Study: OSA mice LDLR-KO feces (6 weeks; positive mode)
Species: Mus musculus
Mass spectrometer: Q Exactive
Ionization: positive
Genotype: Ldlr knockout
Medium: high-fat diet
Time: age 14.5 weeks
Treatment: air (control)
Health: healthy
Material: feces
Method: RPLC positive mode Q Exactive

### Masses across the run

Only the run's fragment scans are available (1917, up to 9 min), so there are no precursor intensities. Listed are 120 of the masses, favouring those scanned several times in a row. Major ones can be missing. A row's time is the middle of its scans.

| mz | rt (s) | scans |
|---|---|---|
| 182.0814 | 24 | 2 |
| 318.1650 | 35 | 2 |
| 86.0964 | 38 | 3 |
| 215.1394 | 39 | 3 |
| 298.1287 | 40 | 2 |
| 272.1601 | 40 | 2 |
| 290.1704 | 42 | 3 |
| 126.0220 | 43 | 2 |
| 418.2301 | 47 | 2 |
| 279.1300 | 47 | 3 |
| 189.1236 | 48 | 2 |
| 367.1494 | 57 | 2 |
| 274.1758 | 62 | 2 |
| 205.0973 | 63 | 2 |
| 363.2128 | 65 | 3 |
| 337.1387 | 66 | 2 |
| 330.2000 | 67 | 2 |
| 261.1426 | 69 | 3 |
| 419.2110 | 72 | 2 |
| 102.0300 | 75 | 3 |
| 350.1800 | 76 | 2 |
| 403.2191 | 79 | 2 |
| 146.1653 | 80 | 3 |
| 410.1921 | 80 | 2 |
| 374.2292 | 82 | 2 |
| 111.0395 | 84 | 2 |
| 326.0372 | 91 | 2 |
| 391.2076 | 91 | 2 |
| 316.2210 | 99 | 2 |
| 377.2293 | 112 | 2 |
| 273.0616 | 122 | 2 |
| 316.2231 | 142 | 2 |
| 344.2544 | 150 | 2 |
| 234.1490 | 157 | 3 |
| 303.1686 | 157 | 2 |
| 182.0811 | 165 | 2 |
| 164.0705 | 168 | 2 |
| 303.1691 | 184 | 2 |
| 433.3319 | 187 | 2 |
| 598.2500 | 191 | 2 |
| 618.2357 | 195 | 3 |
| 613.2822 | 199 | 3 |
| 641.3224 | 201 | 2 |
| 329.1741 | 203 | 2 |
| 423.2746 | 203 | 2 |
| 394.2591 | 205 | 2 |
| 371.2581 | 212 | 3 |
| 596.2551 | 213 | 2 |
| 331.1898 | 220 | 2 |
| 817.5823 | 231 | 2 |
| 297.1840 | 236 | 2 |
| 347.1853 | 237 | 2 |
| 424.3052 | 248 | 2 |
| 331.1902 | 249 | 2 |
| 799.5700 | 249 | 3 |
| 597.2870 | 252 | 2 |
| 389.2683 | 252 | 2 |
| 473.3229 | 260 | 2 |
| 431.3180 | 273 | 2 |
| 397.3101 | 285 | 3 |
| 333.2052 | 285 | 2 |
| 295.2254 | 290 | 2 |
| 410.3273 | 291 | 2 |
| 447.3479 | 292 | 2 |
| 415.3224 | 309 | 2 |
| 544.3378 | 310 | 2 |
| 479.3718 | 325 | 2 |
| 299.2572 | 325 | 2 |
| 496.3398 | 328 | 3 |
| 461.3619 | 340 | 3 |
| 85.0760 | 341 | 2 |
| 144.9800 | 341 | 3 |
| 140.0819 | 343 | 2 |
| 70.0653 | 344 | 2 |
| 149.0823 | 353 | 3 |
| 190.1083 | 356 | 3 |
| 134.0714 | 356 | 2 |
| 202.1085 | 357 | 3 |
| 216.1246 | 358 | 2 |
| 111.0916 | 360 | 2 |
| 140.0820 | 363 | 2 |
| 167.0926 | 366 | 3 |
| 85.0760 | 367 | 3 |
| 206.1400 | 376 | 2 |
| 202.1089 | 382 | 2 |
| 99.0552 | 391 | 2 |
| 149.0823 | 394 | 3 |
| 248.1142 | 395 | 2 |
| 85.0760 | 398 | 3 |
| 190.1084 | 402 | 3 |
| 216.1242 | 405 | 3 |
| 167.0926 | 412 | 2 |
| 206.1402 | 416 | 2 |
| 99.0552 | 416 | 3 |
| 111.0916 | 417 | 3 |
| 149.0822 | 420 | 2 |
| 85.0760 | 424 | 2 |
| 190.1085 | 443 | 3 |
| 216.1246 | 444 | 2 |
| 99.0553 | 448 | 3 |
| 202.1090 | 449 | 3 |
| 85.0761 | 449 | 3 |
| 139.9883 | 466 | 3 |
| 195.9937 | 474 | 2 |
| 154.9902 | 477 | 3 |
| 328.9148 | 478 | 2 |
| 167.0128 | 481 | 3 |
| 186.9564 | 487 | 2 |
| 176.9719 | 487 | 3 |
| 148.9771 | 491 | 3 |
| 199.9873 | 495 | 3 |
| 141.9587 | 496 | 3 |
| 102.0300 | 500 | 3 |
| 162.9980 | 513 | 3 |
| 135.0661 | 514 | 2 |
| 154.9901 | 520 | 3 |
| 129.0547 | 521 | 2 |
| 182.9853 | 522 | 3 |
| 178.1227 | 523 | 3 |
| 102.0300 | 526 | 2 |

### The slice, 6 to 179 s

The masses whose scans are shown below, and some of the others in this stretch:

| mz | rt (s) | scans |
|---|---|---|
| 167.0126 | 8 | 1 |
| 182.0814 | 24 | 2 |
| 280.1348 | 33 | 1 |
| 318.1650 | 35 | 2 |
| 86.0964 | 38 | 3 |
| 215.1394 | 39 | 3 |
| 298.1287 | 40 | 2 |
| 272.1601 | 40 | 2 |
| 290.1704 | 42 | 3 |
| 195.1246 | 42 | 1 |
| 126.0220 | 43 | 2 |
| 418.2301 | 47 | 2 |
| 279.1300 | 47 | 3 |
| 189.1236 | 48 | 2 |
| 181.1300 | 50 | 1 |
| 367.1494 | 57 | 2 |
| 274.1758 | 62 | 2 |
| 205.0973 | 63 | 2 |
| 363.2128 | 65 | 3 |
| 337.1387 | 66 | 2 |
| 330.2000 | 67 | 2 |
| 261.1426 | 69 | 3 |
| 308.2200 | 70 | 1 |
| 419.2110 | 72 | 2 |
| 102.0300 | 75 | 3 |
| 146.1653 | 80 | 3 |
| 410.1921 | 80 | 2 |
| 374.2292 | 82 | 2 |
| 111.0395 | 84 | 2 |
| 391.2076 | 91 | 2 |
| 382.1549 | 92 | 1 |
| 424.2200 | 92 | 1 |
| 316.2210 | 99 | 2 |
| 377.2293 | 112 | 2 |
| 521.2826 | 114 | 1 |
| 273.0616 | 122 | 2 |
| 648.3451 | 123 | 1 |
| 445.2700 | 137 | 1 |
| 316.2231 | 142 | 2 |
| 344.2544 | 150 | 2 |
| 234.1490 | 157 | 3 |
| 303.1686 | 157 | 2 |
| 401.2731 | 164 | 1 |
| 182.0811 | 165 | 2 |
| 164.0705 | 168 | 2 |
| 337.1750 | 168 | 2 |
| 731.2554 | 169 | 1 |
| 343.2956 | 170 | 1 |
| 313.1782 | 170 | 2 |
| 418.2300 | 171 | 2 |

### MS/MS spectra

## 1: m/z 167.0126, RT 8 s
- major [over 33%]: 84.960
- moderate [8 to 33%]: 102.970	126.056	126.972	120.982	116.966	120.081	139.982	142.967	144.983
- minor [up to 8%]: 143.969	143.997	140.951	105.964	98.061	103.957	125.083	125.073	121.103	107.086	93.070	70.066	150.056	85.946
Likely inorganic or metal-containing ion. This scan alone may not settle the call. Confidence 0.78.

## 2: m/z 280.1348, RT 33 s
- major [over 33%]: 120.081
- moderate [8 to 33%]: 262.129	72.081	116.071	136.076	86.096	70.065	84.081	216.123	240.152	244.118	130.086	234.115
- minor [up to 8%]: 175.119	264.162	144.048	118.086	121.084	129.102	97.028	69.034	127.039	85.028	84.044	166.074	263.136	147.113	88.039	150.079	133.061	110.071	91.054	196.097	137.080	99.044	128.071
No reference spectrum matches. No confident formula. Low-mass fragments fit 120.081 C8H10N+, 118.086 C5H12NO2+, 116.071 C5H10NO2+, 86.096 C5H12N+, 84.081 C5H10N+, 72.081 C4H10N+, 70.065 C4H8N+. Often a marker: 120.081 (phenylalanine immonium), 86.096 (leucine or isoleucine immonium), 70.065 (proline immonium); isomers are possible.

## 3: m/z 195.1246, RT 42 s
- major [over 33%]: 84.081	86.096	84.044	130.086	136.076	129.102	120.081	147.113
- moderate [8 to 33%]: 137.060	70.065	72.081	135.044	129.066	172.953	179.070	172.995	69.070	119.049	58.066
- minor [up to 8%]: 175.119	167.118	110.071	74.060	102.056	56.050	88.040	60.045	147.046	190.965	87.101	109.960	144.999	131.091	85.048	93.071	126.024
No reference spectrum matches. No confident formula. Low-mass fragments fit 120.081 C8H10N+, 86.096 C5H12N+, 84.081 C5H10N+, 84.044 C4H6NO+, 74.060 C3H8NO+, 72.081 C4H10N+, 70.065 C4H8N+, 60.045 C2H6NO+, 58.066 C3H8N+, 56.050 C3H6N+. Often a marker: 120.081 (phenylalanine immonium), 86.096 (leucine or isoleucine immonium), 84.081 (lysine or pipecolate immonium); isomers are possible.

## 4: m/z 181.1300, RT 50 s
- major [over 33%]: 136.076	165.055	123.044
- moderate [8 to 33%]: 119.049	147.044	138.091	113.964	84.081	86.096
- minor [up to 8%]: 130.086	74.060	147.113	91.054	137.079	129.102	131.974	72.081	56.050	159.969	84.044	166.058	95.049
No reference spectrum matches. No confident formula. Low-mass fragments fit 86.096 C5H12N+, 84.081 C5H10N+, 74.060 C3H8NO+.

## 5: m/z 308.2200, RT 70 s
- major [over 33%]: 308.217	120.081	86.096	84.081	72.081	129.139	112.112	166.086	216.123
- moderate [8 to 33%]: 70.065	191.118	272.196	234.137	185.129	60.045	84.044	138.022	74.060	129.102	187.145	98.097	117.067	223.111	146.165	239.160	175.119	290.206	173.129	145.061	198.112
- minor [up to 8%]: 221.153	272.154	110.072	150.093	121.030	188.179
Tentative composition C13H30N3O5+. Confidence 0.59.
Possible structures for C13H29N3O5 [M+H]+ (probability): NCCCNCCCCNCC(=O)C(O)C(O)C(O)CO (in silico): 0.15; other: 0.85
Peaks: 60.045 C2H6NO+; 70.065 C4H8N+; 72.081 C4H10N+; 74.060 C3H8NO+; 84.044 C4H6NO+; 84.081 C5H10N+; 86.096 C5H12N+; 98.097 C6H12N+; 112.112 C7H14N+; 120.081 C8H10N+; 129.102 C6H13N2O+; 129.139 C7H17N2+; 145.061 C5H9N2O3+; 146.165 C7H20N3+; 166.086 C9H12NO2+; 173.129 C8H17N2O2+; 187.145 C9H19N2O2+; 191.118 C11H15N2O+; 198.112 C10H16NO3+; 216.123 C10H18NO4+; 239.160 C9H23N2O5+ (loss of C4H7N); 272.196 C13H26N3O3+ (loss of 2 H2O); 290.206 C13H28N3O4+ (loss of H2O); 308.217 C13H30N3O5+ (precursor)

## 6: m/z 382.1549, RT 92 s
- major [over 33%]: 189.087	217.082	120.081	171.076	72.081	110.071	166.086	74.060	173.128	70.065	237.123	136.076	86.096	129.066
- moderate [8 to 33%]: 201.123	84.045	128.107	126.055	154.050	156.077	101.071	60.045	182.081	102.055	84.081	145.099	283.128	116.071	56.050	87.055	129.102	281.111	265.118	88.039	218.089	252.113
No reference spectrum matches. No confident formula. Low-mass fragments fit 120.081 C8H10N+, 116.071 C5H10NO2+, 102.055 C4H8NO2+, 101.071 C4H9N2O+, 88.039 C3H6NO2+, 87.055 C3H7N2O+, 86.096 C5H12N+, 84.081 C5H10N+, 84.045 C4H6NO+, 74.060 C3H8NO+, 72.081 C4H10N+, 70.065 C4H8N+, 60.045 C2H6NO+, 56.050 C3H6N+. Often a marker: 120.081 (phenylalanine immonium), 86.096 (leucine or isoleucine immonium), 84.081 (lysine or pipecolate immonium); isomers are possible.

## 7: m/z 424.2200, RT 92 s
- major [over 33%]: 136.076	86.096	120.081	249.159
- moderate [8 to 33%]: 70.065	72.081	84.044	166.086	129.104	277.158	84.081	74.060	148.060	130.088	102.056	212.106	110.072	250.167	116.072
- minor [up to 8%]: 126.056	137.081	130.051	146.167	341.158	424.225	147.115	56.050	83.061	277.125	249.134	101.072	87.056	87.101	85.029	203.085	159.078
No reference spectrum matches. No confident formula. Low-mass fragments fit 120.081 C8H10N+, 102.056 C4H8NO2+, 86.096 C5H12N+, 84.081 C5H10N+, 84.044 C4H6NO+, 83.061 C4H7N2+, 74.060 C3H8NO+, 72.081 C4H10N+, 70.065 C4H8N+, 56.050 C3H6N+. Often a marker: 120.081 (phenylalanine immonium), 86.096 (leucine or isoleucine immonium), 84.044 (glutamate or glutamine fragment); isomers are possible.

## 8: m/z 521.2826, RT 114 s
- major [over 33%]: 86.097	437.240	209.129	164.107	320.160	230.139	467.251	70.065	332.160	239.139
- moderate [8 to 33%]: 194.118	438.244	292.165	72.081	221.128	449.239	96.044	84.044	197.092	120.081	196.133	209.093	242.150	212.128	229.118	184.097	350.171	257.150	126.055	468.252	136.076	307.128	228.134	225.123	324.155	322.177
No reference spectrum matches. No confident formula. Mass differences fit 3 H2O to 467.251. Low-mass fragments fit 136.076 C8H10NO+, 120.081 C8H10N+, 86.097 C5H12N+, 84.044 C4H6NO+, 72.081 C4H10N+, 70.065 C4H8N+. Often a marker: 120.081 (phenylalanine immonium), 86.097 (leucine or isoleucine immonium), 84.044 (glutamate or glutamine fragment); isomers are possible.

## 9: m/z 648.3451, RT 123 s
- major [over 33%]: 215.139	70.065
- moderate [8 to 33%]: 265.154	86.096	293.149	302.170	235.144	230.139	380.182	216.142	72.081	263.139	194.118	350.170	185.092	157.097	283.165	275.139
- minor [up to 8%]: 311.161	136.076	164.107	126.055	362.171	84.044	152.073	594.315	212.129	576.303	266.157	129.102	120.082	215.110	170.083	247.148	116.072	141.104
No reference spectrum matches. No confident formula. Low-mass fragments fit 86.096 C5H12N+, 84.044 C4H6NO+, 72.081 C4H10N+, 70.065 C4H8N+. Often a marker: 86.096 (leucine or isoleucine immonium), 70.065 (proline immonium); isomers are possible.

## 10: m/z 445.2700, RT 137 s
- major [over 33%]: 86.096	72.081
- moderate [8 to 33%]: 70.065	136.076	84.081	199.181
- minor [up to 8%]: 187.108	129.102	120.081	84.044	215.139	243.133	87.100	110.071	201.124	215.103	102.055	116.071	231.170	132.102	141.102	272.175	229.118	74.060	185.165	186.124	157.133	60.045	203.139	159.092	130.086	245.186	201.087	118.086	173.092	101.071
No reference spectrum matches. Ranked ion formulas (unconfirmed): C25H37N2O5+, score 0.26. Low-mass fragments fit 120.081 C8H10N+, 86.096 C5H12N+, 84.081 C5H10N+, 84.044 C4H6NO+, 72.081 C4H10N+, 70.065 C4H8N+. Often a marker: 86.096 (leucine or isoleucine immonium), 70.065 (proline immonium); isomers are possible.

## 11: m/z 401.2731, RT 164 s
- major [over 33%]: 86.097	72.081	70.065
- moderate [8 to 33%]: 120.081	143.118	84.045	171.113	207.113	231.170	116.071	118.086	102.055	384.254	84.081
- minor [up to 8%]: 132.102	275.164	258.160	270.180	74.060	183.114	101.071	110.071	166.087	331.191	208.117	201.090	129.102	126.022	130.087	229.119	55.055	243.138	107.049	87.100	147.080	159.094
Tentatively CCC(C)C(NC(=O)C(NC(=O)C(C)NC(=O)C(N)C(C)C)C(C)C)C(=O)O or a related isomer (C19H36N4O5, [M+H]+). Confidence 0.50.
Peaks: 55.055 C4H7+; 70.065 C4H8N+; 72.081 C4H10N+; 74.060 C3H8NO+; 84.045 C4H6NO+; 84.081 C5H10N+; 86.097 C5H12N+; 101.071 C4H9N2O+; 102.055 C4H8NO2+; 107.049 C7H7O+; 110.071 C5H8N3+; 116.071 C5H10NO2+; 118.086 C5H12NO2+; 120.081 C8H10N+; 129.102 C6H13N2O+; 130.087 C6H12NO2+; 132.102 C6H14NO2+; 143.118 C7H15N2O+; 147.080 C10H11O+; 166.087 C9H12NO2+; 171.113 C8H15N2O2+; 183.114 C9H15N2O2+; 201.090 C13H13O2+; 207.113 C11H15N2O2+; 229.119 C10H17N2O4+; 231.170 C11H23N2O3+; 243.138 C16H19O2+; 270.180 C13H24N3O3+; 275.164 C17H23O3+

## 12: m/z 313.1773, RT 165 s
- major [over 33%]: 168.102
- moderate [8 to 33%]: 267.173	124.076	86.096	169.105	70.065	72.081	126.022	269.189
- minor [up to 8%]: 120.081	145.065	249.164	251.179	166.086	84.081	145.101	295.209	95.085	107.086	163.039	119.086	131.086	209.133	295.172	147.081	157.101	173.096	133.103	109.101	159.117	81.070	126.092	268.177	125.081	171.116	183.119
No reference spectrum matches. Ranked ion formulas (unconfirmed): C15H25N2O5+, score 0.14. Mass differences fit CH2O2 to 267.173. Low-mass fragments fit 157.101 C12H13+, 145.101 C11H13+, 131.086 C10H11+, 120.081 C8H10N+, 119.086 C9H11+, 107.086 C8H11+, 95.085 C7H11+, 86.096 C5H12N+, 84.081 C5H10N+, 72.081 C4H10N+, 70.065 C4H8N+. Often a marker: 86.096 (leucine or isoleucine immonium); isomers are possible.

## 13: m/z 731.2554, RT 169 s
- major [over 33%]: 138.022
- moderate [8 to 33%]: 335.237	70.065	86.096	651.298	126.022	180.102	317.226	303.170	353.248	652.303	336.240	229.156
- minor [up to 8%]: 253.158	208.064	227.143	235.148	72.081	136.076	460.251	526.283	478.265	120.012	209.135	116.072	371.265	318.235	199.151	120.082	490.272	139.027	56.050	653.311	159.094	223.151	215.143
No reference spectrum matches. No confident formula. Mass differences fit SO3 to 651.298. Low-mass fragments fit 86.096 C5H12N+, 72.081 C4H10N+, 70.065 C4H8N+. Often a marker: 86.096 (leucine or isoleucine immonium), 70.065 (proline immonium); isomers are possible.

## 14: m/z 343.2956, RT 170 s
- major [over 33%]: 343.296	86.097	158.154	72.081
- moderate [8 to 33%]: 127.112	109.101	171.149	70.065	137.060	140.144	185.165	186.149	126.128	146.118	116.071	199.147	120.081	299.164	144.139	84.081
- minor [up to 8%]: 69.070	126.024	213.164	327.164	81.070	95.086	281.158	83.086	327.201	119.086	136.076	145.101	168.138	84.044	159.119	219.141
Tentative composition C19H39N2O3+. Confidence 0.50.
Peaks: 69.070 C5H9+; 70.065 C4H8N+; 72.081 C4H10N+; 81.070 C6H9+; 83.086 C6H11+; 84.044 C4H6NO+; 84.081 C5H10N+; 86.097 C5H12N+; 95.086 C7H11+; 109.101 C8H13+; 116.071 C5H10NO2+; 119.086 C9H11+; 120.081 C8H10N+; 126.128 C8H16N+; 127.112 C8H15O+; 136.076 C8H10NO+; 137.060 C8H9O2+; 140.144 C9H18N+; 144.139 C8H18NO+; 145.101 C11H13+; 146.118 C7H16NO2+; 158.154 C9H20NO+; 168.138 C10H18NO+; 171.149 C9H19N2O+; 185.165 C10H21N2O+; 186.149 C10H20NO2+; 343.296 C19H39N2O3+ (precursor)

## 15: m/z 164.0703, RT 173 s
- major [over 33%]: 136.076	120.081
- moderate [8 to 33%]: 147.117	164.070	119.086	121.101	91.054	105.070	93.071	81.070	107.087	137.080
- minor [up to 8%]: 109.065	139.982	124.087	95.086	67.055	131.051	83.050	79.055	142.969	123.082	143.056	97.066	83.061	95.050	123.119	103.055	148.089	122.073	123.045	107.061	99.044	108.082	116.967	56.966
Tentative composition C9H10NO2+. Confidence 0.74.
Peaks: 67.055 C5H7+ (loss of C4H3NO2); 79.055 C6H7+ (loss of C3H3NO2); 81.070 C6H9+ (loss of C3HNO2); 83.050 C5H7O+ (loss of C4H3NO); 91.054 C7H7+ (loss of C2H3NO2); 93.071 C7H9+ (loss of C2HNO2); 95.050 C6H7O+ (loss of C3H3NO); 105.070 C8H9+ (loss of CHNO2); 109.065 C7H9O+ (loss of C2HNO); 120.081 C8H10N+ (loss of CO2); 136.076 C8H10NO+ (loss of CO); 164.070 C9H10NO2+ (precursor)

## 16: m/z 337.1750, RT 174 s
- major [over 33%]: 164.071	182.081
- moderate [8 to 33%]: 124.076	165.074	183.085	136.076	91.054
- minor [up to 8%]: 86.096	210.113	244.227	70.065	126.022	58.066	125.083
Tentative composition C17H25N2O5+. This ion alone may not settle the call. Confidence 0.66.
Peaks: 86.096 C5H12N+; 91.054 C7H7+; 124.076 C7H10NO+; 136.076 C8H10NO+; 164.071 C9H10NO2+; 182.081 C9H12NO3+

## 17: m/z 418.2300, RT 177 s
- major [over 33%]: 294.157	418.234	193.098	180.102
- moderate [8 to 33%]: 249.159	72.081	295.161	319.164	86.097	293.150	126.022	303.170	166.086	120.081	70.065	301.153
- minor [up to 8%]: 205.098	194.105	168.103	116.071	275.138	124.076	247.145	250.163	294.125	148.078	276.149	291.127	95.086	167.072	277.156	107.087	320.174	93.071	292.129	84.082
Tentative composition C20H33N3NaO5+. This ion alone may not settle the call. Confidence 0.61.
Peaks: 70.065 C4H8N+; 72.081 C4H10N+; 86.097 C5H12N+; 116.071 C5H10NO2+; 120.081 C8H10N+; 124.076 C7H10NO+; 166.086 C9H12NO2+; 168.103 C9H14NO2+; 180.102 C10H14NO2+; 249.159 C14H21N2O2+; 418.234 C20H33N3NaO5+ (precursor)

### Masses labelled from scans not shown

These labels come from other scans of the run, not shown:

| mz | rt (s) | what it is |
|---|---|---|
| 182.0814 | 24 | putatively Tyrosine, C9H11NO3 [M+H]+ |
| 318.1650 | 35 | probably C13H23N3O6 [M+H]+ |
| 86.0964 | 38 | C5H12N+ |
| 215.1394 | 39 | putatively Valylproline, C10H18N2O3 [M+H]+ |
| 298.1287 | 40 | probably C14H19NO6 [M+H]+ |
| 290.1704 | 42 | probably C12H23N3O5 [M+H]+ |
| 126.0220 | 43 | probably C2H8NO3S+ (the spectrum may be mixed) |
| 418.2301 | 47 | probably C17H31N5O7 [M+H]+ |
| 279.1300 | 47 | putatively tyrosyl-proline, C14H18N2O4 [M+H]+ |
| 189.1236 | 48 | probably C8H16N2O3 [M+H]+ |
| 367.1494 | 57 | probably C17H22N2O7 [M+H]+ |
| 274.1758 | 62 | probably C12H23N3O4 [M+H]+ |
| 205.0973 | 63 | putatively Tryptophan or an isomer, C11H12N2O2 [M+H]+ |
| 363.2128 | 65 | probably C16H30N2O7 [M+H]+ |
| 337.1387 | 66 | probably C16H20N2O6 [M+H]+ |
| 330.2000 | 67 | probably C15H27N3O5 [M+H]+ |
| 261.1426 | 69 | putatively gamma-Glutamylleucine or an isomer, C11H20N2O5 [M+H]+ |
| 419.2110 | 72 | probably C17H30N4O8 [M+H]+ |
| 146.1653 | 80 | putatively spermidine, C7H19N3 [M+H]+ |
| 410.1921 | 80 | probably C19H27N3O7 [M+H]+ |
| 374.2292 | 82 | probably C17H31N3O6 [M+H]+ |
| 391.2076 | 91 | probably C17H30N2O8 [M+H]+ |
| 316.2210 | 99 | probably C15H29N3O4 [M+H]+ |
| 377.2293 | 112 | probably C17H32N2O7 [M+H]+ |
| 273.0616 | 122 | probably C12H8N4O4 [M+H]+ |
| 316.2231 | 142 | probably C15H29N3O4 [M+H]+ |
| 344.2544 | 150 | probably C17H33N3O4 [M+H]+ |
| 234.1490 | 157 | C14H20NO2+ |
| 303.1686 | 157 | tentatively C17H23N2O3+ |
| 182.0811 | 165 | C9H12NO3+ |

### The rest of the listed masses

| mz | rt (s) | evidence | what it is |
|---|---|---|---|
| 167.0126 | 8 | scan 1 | probably an inorganic or metal-containing ion |
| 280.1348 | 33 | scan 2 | no label |
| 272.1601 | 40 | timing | probably [M+H-H2O]+ of the molecule that gives 290.1704 (C12H23N3O5) |
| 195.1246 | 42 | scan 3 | no label |
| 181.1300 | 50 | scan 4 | no label |
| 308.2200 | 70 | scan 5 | tentatively C13H30N3O5+ |
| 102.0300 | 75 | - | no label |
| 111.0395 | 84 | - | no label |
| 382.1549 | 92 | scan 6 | no label |
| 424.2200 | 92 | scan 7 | no label |
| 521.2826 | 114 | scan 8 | no label |
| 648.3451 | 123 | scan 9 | no label |
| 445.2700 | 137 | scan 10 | no label |
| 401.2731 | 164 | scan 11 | tentatively CCC(C)C(NC(=O)C(NC(=O)C(C)NC(=O)C(N)C(C)C)C(C)C)C(=O)O or an isomer, C19H36N4O5 [M+H]+ |
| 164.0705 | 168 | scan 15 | tentatively C9H10NO2+ |
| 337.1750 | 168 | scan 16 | tentatively C17H25N2O5+ |
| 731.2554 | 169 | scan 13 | no label |
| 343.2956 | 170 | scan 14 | tentatively C19H39N2O3+ |
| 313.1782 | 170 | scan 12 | no label |
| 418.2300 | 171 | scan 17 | tentatively C20H33N3NaO5+ |

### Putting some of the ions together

- At 42 s, 2 masses probably come from one molecule, C12H23N3O5: 290.1704 [M+H]+ and 272.1601 [M+H-H2O]+.